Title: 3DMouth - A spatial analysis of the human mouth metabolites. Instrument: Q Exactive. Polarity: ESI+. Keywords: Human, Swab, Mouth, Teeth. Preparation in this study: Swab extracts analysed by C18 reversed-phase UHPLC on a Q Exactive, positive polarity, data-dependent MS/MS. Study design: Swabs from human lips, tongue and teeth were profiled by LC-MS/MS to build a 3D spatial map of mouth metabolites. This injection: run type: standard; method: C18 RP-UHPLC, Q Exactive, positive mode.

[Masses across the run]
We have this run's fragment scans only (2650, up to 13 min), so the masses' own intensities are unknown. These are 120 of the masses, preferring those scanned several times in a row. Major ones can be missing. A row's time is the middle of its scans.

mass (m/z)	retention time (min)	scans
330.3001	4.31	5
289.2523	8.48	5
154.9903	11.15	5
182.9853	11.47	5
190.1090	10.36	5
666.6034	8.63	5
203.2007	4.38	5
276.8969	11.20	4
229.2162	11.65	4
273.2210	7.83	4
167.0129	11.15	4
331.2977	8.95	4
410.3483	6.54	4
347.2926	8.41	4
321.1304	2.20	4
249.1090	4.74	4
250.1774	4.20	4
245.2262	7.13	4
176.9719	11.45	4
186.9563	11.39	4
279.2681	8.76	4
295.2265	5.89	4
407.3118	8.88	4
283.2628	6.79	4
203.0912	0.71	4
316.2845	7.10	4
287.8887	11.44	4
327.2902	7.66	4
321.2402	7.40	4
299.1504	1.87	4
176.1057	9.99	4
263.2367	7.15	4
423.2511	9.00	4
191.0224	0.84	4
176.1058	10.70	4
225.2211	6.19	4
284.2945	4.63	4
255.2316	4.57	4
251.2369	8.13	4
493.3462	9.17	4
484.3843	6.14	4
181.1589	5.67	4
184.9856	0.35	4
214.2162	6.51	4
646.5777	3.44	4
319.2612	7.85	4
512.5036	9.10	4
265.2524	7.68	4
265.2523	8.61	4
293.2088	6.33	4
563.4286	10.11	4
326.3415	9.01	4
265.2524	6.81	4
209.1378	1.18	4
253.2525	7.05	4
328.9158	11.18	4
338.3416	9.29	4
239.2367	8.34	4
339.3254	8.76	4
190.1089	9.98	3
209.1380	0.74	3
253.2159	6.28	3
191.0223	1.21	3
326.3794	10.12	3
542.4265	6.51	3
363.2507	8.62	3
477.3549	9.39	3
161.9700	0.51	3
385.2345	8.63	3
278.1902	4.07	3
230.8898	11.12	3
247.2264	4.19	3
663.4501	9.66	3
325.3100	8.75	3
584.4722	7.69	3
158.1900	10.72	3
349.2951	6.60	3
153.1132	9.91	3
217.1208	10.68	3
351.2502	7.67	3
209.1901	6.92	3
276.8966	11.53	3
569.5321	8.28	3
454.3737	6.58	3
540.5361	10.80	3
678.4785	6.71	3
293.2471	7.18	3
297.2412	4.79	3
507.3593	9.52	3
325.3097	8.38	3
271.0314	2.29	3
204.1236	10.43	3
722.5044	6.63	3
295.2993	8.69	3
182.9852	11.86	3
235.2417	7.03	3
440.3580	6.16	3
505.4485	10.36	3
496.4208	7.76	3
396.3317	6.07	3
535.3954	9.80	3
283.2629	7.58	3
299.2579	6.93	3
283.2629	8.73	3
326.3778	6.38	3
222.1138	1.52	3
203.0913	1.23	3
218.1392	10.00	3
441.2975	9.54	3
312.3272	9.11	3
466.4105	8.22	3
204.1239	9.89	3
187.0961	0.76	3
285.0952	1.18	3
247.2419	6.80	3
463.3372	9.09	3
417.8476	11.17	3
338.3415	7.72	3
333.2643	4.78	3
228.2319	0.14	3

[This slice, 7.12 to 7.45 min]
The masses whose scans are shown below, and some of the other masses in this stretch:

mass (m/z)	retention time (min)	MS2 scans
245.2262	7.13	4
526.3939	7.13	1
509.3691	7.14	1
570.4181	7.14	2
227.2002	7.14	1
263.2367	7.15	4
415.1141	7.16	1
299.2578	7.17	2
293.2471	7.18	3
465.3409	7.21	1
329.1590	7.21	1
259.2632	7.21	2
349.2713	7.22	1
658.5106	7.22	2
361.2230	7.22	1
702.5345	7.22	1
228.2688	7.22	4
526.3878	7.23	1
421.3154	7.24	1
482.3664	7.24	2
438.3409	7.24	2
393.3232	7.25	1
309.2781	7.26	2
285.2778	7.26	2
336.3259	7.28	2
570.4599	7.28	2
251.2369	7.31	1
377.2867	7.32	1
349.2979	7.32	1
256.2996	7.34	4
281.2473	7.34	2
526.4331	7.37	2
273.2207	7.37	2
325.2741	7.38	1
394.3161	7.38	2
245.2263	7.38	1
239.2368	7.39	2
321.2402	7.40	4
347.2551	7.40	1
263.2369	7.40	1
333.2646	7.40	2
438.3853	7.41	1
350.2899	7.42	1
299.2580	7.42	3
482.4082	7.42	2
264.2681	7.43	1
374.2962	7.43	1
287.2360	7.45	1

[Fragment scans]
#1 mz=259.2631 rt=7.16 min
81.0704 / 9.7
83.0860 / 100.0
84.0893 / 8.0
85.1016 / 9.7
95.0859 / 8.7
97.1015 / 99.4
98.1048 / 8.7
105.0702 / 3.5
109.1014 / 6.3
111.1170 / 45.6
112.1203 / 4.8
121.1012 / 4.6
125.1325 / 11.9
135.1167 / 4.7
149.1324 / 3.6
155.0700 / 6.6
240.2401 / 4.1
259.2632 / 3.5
Ion C16H35O2+, likely [M+H]+ of C16H34O2; structure open. Estimated probability 0.94.
Chance of each structure for C16H34O2 [M+H]+: 1,16-Hexadecanediol, OCCCCCCCCCCCCCCCCO 0.09; hexadecane-1,15-diol, CC(O)CCCCCCCCCCCCCCO 0.05; hexadecane-1,9-diol, CCCCCCCC(O)CCCCCCCCO (in silico) 0.04; hexadecane-1,12-diol, CCCCC(O)CCCCCCCCCCCO 0.04; hexadecane-1,6-diol, CCCCCCCCCCC(O)CCCCCO (in silico) 0.03; none of these 0.75
Peak assignments: 81.0704 C6H9+; 83.0860 C6H11+; 85.1016 C6H13+; 95.0859 C7H11+; 97.1015 C7H13+; 109.1014 C8H13+; 111.1170 C8H15+; 125.1325 C9H17+; 259.2632 C16H35O2+ (precursor)

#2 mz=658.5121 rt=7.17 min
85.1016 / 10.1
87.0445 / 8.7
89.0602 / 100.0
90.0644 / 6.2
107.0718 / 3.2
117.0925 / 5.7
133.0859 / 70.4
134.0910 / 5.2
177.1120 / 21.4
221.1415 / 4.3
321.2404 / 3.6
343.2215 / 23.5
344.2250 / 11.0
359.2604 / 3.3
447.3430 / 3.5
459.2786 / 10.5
Ion C33H72NO11+, likely [M+NH4]+ of C33H68O11; structure open. Estimated probability 0.75. Class: Organooxygen compounds.
Chance of each structure for C33H68O11 [M+NH4]+: C13-Alcohol-10-ethoxylate, CCCCCCCCCCCCCOCCOCCOCCOCCOCCOCCOCCOCCOCCOCCO 0.22; CCCCCCCCCCCC(C)OCCOCCOCCOCCOCCOCCOCCOCCOCCOCCO 0.20; CC(C)CCCCCCCCCCOCCOCCOCCOCCOCCOCCOCCOCCOCCOCCO 0.05; none of these 0.53
Peak assignments: 85.1016 C6H13+; 87.0445 C4H7O2+; 89.0602 C4H9O2+; 133.0859 C6H13O3+; 177.1120 C8H17O4+

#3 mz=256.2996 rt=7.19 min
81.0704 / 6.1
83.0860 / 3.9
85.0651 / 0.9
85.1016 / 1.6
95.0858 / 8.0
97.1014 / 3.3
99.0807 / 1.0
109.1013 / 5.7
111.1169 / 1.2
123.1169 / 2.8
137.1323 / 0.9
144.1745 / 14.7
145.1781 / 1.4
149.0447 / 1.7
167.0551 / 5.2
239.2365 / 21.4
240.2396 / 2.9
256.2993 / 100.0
Ion formula C17H38N+; adduct and structure open. A better scan would help confirm this.

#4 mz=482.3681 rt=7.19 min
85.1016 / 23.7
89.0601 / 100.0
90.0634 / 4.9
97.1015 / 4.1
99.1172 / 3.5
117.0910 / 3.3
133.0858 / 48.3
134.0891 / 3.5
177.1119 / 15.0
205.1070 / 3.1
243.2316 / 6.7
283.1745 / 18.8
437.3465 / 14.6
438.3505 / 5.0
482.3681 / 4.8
Ion C24H52NO8+, likely [M+NH4]+ of C24H48O8; structure open. Estimated probability 0.85. Class: Carboxylic acids and derivatives.
Peak assignments: 85.1016 C6H13+; 89.0601 C4H9O2+; 97.1015 C7H13+; 133.0858 C6H13O3+; 177.1119 C8H17O4+; 243.2316 C15H31O2+; 283.1745 C12H27O7+; 437.3465 C23H49O7+ (CH3NO lost); 482.3681 C24H52NO8+ (precursor)

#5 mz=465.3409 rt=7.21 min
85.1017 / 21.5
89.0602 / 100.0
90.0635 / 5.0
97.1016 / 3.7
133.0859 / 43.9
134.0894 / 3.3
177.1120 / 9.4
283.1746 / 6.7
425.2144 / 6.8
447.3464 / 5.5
Appears at about the same time as scan 4, and the two masses fit one molecule, C24H48O8, as [M+NH4]+ there and [M+H]+ here. So this ion is probably C24H49O8+.
Peak assignments: 85.1017 C6H13+; 89.0602 C4H9O2+; 133.0859 C6H13O3+; 177.1120 C8H17O4+; 283.1746 C12H27O7+

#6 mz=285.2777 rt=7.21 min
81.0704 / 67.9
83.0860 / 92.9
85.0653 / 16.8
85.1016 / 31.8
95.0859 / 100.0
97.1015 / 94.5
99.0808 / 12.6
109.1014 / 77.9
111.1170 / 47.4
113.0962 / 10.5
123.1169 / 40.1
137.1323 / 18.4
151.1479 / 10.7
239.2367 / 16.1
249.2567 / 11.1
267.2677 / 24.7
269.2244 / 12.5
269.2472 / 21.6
Ion formula C18H37O2+; adduct and structure open. Estimated probability 1.00. Class: Fatty Acyls.
Peak assignments: 81.0704 C6H9+; 83.0860 C6H11+; 85.0653 C5H9O+; 85.1016 C6H13+; 95.0859 C7H11+; 97.1015 C7H13+; 99.0808 C6H11O+; 109.1014 C8H13+; 111.1170 C8H15+; 113.0962 C7H13O+; 137.1323 C10H17+; 151.1479 C11H19+; 239.2367 C16H31O+ (C2H6O lost); 267.2677 C18H35O+ (H2O lost); 269.2472 C17H33O2+ (CH4 lost)

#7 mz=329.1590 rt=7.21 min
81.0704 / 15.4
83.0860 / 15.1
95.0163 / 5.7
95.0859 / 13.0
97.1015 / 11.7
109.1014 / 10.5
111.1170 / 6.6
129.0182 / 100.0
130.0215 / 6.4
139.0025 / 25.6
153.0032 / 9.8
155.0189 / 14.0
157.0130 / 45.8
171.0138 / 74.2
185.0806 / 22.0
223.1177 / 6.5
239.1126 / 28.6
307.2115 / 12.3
Ion formula probably C16H25O7+. Estimated probability 0.79.
Chance of each structure for C16H24O7 [M+H]+: CC1(C)C2CCC1(C)C(OC(=O)CC(O)(CC(=O)O)C(=O)O)C2 0.14; CC(C)=CCCC(C)=CCOC(CC(=O)O)(CC(=O)O)C(=O)O 0.03; none of these 0.83
Peak assignments: 81.0704 C6H9+; 83.0860 C6H11+; 95.0859 C7H11+; 97.1015 C7H13+; 109.1014 C8H13+; 111.1170 C8H15+; 129.0182 C5H5O4+; 157.0130 C6H5O5+; 185.0806 C9H13O4+; 223.1177 C9H19O6+; 239.1126 C9H19O7+ (C7H6 lost)

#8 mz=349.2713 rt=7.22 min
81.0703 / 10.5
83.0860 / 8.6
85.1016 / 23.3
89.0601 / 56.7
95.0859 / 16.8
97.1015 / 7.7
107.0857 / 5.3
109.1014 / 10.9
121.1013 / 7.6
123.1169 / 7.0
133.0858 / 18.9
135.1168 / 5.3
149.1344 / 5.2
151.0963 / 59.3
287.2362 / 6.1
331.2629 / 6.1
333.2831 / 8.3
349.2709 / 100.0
By mass alone: 135.1168 C10H15+, 133.0858 C6H13O3+, 121.1013 C9H13+, 109.1014 C8H13+, 107.0857 C8H11+, 97.1015 C7H13+, 95.0859 C7H11+, 89.0601 C4H9O2+, 85.1016 C6H13+, 83.0860 C6H11+, 81.0703 C6H9+.

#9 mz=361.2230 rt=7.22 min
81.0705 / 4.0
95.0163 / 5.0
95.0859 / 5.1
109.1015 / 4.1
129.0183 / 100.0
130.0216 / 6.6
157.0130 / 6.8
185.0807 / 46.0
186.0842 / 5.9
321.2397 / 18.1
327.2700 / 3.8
[M+H]+ of C18H32O7: Tributyl citrate, CCCCOC(=O)CC(O)(CC(=O)OCCCC)C(=O)OCCCC, or an isomer much like it. Estimated probability 0.96. Class: Carboxylic acids and derivatives.
Chance of each structure for C18H32O7 [M+H]+: Tributyl citrate, CCCCOC(=O)CC(O)(CC(=O)OCCCC)C(=O)OCCCC 0.28; tris(2-methylpropyl) 2-hydroxypropane-1,2,3-tricarboxylate, CC(C)COC(=O)CC(O)(CC(=O)OCC(C)C)C(=O)OCC(C)C 0.04; none of these 0.68
Peak assignments: 95.0859 C7H11+; 109.1015 C8H13+; 129.0183 C5H5O4+; 157.0130 C6H5O5+; 185.0807 C9H13O4+

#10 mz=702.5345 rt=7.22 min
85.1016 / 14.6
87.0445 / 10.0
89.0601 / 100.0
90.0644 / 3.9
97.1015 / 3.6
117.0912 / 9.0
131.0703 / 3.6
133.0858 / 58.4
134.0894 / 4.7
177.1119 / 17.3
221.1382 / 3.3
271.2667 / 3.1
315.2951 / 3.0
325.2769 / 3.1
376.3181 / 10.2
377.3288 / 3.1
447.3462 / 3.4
Ion C35H76NO12+, likely [M+NH4]+ of C35H72O12; structure open. Estimated probability 0.92. Class: Organooxygen compounds.
Peak assignments: 85.1016 C6H13+; 87.0445 C4H7O2+; 89.0601 C4H9O2+; 117.0912 C6H13O2+; 133.0858 C6H13O3+; 177.1119 C8H17O4+

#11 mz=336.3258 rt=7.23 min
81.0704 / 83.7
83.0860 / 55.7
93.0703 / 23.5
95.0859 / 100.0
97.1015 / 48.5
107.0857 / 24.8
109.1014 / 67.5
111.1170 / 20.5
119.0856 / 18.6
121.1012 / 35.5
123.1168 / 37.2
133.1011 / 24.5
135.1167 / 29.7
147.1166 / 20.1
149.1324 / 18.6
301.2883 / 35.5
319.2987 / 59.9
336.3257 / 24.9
Ion C22H42NO+, likely [M+H]+ of C22H41NO; structure open. Estimated probability 0.95.
Peak assignments: 81.0704 C6H9+; 83.0860 C6H11+; 93.0703 C7H9+; 95.0859 C7H11+; 97.1015 C7H13+; 107.0857 C8H11+; 109.1014 C8H13+; 111.1170 C8H15+; 119.0856 C9H11+; 121.1012 C9H13+; 133.1011 C10H13+; 135.1167 C10H15+; 147.1166 C11H15+; 149.1324 C11H17+; 301.2883 C22H37+ (H2O + NH3 lost); 336.3257 C22H42NO+ (precursor)

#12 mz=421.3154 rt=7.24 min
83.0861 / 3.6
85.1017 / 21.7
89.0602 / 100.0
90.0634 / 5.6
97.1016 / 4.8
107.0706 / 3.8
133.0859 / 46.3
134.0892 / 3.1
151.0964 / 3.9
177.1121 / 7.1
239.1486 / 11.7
Ion formula probably C22H45O7+. Estimated probability 0.53.
Chance of each structure for C22H44O7 [M+H]+: CCCCCCCCCCOCCOCCOCCOCCOCCOC(C)=O 0.07; 2-decoxy-1,4,7,10,13,16-hexaoxacyclooctadecane, CCCCCCCCCCOC1COCCOCCOCCOCCOCCO1 0.04; CCCCCCCCC=COCCOCCOCCOCCOCCOCCO 0.04; 3,6,9,12,15-Pentaoxaheptacosanoicacid, CCCCCCCCCCCCOCCOCCOCCOCCOCC(=O)O 0.03; none of these 0.82
Peak assignments: 85.1017 C6H13+; 89.0602 C4H9O2+; 97.1016 C7H13+; 133.0859 C6H13O3+; 177.1121 C8H17O4+; 239.1486 C10H23O6+

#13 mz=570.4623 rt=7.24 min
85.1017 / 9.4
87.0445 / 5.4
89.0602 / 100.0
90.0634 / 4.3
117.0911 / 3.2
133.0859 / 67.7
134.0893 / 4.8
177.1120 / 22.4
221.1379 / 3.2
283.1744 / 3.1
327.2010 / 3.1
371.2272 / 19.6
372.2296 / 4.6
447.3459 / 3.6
By mass alone: 133.0859 C6H13O3+, 89.0602 C4H9O2+, 87.0445 C4H7O2+, 85.1017 C6H13+.

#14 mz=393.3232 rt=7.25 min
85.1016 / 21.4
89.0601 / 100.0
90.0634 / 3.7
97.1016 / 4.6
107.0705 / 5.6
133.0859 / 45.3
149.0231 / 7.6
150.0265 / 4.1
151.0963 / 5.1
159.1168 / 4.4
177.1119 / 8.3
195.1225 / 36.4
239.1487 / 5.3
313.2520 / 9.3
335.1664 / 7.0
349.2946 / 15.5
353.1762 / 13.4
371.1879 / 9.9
Ion C21H45O6+, likely [M+H]+ of C21H44O6; structure open. Estimated probability 0.72.
Chance of each structure for C21H44O6 [M+H]+: 2-[2-[2-[2-(2-undecoxyethoxy)ethoxy]ethoxy]ethoxy]ethanol, CCCCCCCCCCCOCCOCCOCCOCCOCCO 0.34; CCCCCCC(C)CCCOCCOCCOCCOCCOCCO 0.05; CCCCCCCC(C)CCOCCOCCOCCOCCOCCO 0.04; none of these 0.57
Peak assignments: 85.1016 C6H13+; 97.1016 C7H13+; 107.0705 C4H11O3+; 151.0963 C6H15O4+; 159.1168 C12H15+; 195.1225 C8H19O5+; 239.1487 C10H23O6+; 349.2946 C19H41O5+ (C2H4O lost)

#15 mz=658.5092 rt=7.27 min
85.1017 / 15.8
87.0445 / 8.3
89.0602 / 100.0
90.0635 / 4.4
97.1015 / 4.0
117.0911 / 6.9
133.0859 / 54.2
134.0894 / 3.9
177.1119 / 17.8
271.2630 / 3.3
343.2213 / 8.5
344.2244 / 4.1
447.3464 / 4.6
[M+NH4]+ of C33H68O11; a weak lead is C13-Alcohol-10-ethoxylate, CCCCCCCCCCCCCOCCOCCOCCOCCOCCOCCOCCOCCOCCOCCO or something close to it. Estimated probability 0.52. Class: Organooxygen compounds.
Chance of each structure for C33H68O11 [M+NH4]+: C13-Alcohol-10-ethoxylate, CCCCCCCCCCCCCOCCOCCOCCOCCOCCOCCOCCOCCOCCOCCO 0.38; CC(C)CCCCCCCCCCOCCOCCOCCOCCOCCOCCOCCOCCOCCOCCO 0.04; none of these 0.58
Peak assignments: 85.1017 C6H13+; 87.0445 C4H7O2+; 89.0602 C4H9O2+; 117.0911 C6H13O2+; 133.0859 C6H13O3+; 177.1119 C8H17O4+

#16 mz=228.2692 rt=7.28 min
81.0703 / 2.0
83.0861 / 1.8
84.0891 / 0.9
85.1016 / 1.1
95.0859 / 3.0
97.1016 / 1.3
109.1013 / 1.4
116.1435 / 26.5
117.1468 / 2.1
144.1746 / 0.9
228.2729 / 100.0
Candidate ion formulas, none certain: C15H34N+, score 0.32. By mass alone: 116.1435 C7H18N+.

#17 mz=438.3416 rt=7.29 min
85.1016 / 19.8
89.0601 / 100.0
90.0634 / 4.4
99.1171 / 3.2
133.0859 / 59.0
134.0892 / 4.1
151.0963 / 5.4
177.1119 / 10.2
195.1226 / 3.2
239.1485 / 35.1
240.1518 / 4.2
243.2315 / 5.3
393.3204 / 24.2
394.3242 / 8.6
Ion formula probably C22H48NO7+. This spectrum alone may not be enough to confirm it. Estimated probability 0.62.
Peak assignments: 85.1016 C6H13+; 89.0601 C4H9O2+; 133.0859 C6H13O3+; 151.0963 C6H15O4+; 177.1119 C8H17O4+; 239.1485 C10H23O6+; 243.2315 C15H31O2+; 393.3204 C21H45O6+ (CH3NO lost)

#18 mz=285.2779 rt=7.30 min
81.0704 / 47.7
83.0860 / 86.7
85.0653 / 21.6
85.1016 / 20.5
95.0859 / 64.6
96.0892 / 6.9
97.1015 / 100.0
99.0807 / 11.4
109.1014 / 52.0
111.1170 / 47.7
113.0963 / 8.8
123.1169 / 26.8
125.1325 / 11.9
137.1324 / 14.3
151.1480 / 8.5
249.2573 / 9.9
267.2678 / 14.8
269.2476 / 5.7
Ion formula C18H37O2+; adduct and structure open. Estimated probability 1.00. Class: Fatty Acyls.
Peak assignments: 81.0704 C6H9+; 83.0860 C6H11+; 85.0653 C5H9O+; 85.1016 C6H13+; 95.0859 C7H11+; 97.1015 C7H13+; 99.0807 C6H11O+; 109.1014 C8H13+; 111.1170 C8H15+; 113.0963 C7H13O+; 125.1325 C9H17+; 137.1324 C10H17+; 151.1480 C11H19+; 249.2573 C18H33+ (2 H2O lost); 267.2678 C18H35O+ (H2O lost); 269.2476 C17H33O2+ (CH4 lost)

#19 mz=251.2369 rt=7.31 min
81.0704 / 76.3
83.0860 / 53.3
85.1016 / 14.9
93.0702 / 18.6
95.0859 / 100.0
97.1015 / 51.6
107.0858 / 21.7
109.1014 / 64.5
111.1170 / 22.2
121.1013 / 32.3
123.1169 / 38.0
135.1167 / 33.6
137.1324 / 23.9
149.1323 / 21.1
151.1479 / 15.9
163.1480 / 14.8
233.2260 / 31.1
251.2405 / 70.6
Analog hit: FA 16:1 | [M+H-H2O]+ | delta +14.0157 | +CH2. Ion formula C17H31O+. Most simply one more CH2 (methylated form or homolog), position undetermined. Treat the relationship as a lead only.
Peak assignments: 81.0704 C6H9+; 83.0860 C6H11+; 85.1016 C6H13+; 93.0702 C7H9+; 95.0859 C7H11+; 97.1015 C7H13+; 107.0858 C8H11+; 109.1014 C8H13+; 111.1170 C8H15+; 121.1013 C9H13+; 135.1167 C10H15+; 137.1324 C10H17+; 149.1323 C11H17+; 151.1479 C11H19+; 163.1480 C12H19+ (C5H12O lost); 233.2260 C17H29+ (H2O lost)

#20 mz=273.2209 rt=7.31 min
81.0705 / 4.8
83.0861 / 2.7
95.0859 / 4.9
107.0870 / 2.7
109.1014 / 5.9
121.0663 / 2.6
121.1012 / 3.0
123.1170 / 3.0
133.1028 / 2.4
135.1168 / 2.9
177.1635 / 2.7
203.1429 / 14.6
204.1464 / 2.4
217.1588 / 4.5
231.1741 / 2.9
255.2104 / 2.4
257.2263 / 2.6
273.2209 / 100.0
Ion formula C19H29O+; adduct and structure open. Estimated probability 1.00.
Peak assignments: 81.0705 C6H9+; 83.0861 C6H11+; 95.0859 C7H11+; 109.1014 C8H13+; 121.1012 C9H13+; 135.1168 C10H15+; 177.1635 C13H21+ (C6H8O lost); 203.1429 C14H19O+ (C5H10 lost); 217.1588 C15H21O+ (C4H8 lost); 231.1741 C16H23O+ (C3H6 lost); 255.2104 C19H27+ (H2O lost); 273.2209 C19H29O+ (precursor)

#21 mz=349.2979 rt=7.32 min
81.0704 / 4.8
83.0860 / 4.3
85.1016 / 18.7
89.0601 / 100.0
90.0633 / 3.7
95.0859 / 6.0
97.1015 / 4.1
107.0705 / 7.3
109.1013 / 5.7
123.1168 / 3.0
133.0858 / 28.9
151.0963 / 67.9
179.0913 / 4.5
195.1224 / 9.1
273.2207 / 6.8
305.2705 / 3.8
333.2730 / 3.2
By mass alone: 109.1013 C8H13+, 107.0705 C4H11O3+, 95.0859 C7H11+, 89.0601 C4H9O2+, 85.1016 C6H13+.

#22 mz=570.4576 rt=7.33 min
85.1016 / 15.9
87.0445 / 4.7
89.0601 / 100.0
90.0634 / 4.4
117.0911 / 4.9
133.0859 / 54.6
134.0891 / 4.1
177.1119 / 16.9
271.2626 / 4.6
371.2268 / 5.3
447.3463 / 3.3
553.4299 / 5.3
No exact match. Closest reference: Polidocanol, CCCCCCCCCCCCOCCOCCOCCOCCOCCOCCOCCOCCOCCO ([M+NH4]+ 600.4681), shifted by -30.0106 (-CH2O). Ion C29H64NO9+, neutral C29H60O9. The link is tentative.
Peak assignments: 85.1016 C6H13+; 87.0445 C4H7O2+; 89.0601 C4H9O2+; 117.0911 C6H13O2+; 133.0859 C6H13O3+; 177.1119 C8H17O4+; 271.2626 C17H35O2+; 371.2268 C16H35O9+; 553.4299 C29H61O9+ (NH3 lost)

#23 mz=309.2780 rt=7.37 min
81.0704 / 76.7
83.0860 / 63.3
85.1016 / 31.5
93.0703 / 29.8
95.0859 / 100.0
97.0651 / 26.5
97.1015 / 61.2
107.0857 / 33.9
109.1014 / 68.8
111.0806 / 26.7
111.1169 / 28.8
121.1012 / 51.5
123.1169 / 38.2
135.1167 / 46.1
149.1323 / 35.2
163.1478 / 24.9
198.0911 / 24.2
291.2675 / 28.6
Ion formula C20H37O2+; adduct and structure open. Estimated probability 1.00.
Peak assignments: 81.0704 C6H9+; 83.0860 C6H11+; 85.1016 C6H13+; 93.0703 C7H9+; 95.0859 C7H11+; 97.0651 C6H9O+; 97.1015 C7H13+; 107.0857 C8H11+; 109.1014 C8H13+; 111.0806 C7H11O+; 111.1169 C8H15+; 121.1012 C9H13+; 135.1167 C10H15+; 149.1323 C11H17+; 163.1478 C12H19+

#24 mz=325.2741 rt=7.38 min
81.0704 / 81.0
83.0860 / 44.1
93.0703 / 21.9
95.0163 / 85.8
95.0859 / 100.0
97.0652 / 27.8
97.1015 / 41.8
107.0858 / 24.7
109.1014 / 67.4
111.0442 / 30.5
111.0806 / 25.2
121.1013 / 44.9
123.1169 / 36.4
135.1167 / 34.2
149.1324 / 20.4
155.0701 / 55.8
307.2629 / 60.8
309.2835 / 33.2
Ion formula C20H37O3+; adduct and structure open. Estimated probability 0.96.
Peak assignments: 81.0704 C6H9+; 83.0860 C6H11+; 93.0703 C7H9+; 95.0859 C7H11+; 97.0652 C6H9O+; 97.1015 C7H13+; 107.0858 C8H11+; 109.1014 C8H13+; 111.0442 C6H7O2+; 111.0806 C7H11O+; 121.1013 C9H13+; 135.1167 C10H15+; 149.1324 C11H17+; 155.0701 C8H11O3+; 307.2629 C20H35O2+ (H2O lost)

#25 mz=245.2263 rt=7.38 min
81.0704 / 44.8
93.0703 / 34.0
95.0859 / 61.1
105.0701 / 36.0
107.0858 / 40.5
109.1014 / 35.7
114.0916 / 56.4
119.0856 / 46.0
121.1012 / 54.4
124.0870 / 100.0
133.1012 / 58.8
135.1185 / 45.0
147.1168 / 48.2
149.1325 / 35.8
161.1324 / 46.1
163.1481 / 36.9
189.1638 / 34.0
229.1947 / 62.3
Losses from the precursor: C4H8 to 189.1638. By mass alone: 163.1481 C12H19+, 161.1324 C12H17+, 149.1325 C11H17+, 147.1168 C11H15+, 133.1012 C10H13+, 121.1012 C9H13+, 119.0856 C9H11+, 109.1014 C8H13+, 107.0858 C8H11+, 105.0701 C8H9+, 95.0859 C7H11+, 93.0703 C7H9+, 81.0704 C6H9+.

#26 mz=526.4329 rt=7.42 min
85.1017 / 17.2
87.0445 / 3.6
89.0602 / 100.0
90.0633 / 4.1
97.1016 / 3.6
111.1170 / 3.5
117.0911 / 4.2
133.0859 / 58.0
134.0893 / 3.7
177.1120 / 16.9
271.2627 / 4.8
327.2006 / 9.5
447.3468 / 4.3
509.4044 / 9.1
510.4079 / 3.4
Ion C27H60NO8+, likely [M+NH4]+ of C27H56O8; structure open. Estimated probability 0.95. Class: Organooxygen compounds.
Chance of each structure for C27H56O8 [M+NH4]+: CCCCCCCCCCCCCOCCOCCOCCOCCOCCOCCOCCO 0.19; CCCCCCCCCCCC(C)OCCOCCOCCOCCOCCOCCOCCO (in silico) 0.10; none of these 0.71
Peak assignments: 85.1017 C6H13+; 117.0911 C6H13O2+; 271.2627 C17H35O2+; 327.2006 C14H31O8+; 509.4044 C27H57O8+ (NH3 lost)

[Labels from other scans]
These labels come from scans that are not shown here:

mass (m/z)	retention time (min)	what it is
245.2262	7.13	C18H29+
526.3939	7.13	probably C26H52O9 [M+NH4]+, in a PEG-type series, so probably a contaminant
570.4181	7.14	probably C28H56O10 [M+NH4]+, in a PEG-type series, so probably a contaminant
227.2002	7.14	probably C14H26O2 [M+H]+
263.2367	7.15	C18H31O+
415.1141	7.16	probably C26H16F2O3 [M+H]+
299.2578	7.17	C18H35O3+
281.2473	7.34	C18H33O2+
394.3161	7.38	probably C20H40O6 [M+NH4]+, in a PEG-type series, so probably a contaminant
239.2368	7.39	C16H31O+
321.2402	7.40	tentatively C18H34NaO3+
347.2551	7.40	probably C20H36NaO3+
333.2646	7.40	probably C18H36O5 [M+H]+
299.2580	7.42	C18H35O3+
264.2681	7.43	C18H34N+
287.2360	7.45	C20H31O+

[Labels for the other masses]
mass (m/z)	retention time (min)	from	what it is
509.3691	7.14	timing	probably [M+H]+ of the molecule that gives 526.3939 (C26H52O9), in a PEG-type series, so probably a contaminant
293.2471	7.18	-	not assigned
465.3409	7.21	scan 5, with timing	probably [M+H]+ of the molecule that gives 482.3664 (C24H48O8), in a PEG-type series, so probably a contaminant
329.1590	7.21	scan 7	tentatively C16H25O7+
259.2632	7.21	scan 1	probably C16H34O2 [M+H]+
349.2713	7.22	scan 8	not assigned
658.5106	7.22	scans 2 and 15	tentatively C13-Alcohol-10-ethoxylate or an isomer, C33H68O11 [M+NH4]+, usually a lab contaminant
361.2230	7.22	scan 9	Tributyl citrate or an isomer, C18H32O7 [M+H]+, usually a lab contaminant
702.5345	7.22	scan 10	probably C35H72O12 [M+NH4]+
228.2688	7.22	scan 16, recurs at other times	not assigned (perhaps background, or a peak's tail)
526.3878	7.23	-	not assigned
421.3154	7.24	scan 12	tentatively C22H45O7+
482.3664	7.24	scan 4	probably C24H48O8 [M+NH4]+, in a PEG-type series, so probably a contaminant
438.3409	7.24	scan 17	tentatively C22H48NO7+, in a PEG-type series, so probably a contaminant
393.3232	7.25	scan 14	probably C21H44O6 [M+H]+
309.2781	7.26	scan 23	C20H37O2+
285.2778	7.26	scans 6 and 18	C18H37O2+
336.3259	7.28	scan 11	probably C22H41NO [M+H]+
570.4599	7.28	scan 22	probably C29H60O9 [M+NH4]+
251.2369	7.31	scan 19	C17H31O+
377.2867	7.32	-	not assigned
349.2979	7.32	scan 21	not assigned
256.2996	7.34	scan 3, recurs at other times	probably C17H38N+ (perhaps background, or a peak's tail)
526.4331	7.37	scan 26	probably C27H56O8 [M+NH4]+
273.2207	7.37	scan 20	C19H29O+
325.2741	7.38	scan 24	C20H37O3+
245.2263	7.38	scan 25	not assigned
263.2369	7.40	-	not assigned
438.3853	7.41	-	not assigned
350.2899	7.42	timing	probably [M+NH4]+ of the molecule that gives 333.2646 (C18H36O5)
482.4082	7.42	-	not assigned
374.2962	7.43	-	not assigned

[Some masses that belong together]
- At 7.13 min, 2 masses probably come from one molecule, C26H52O9, in a PEG-type series, so probably a contaminant: 526.3939 [M+NH4]+ and 509.3691 [M+H]+.
- At 7.24 min, 2 masses probably come from one molecule, C24H48O8, in a PEG-type series, so probably a contaminant: 482.3664 [M+NH4]+ and 465.3409 [M+H]+.
- At 7.40 min, 2 masses probably come from one molecule, C18H36O5: 333.2646 [M+H]+ and 350.2899 [M+NH4]+.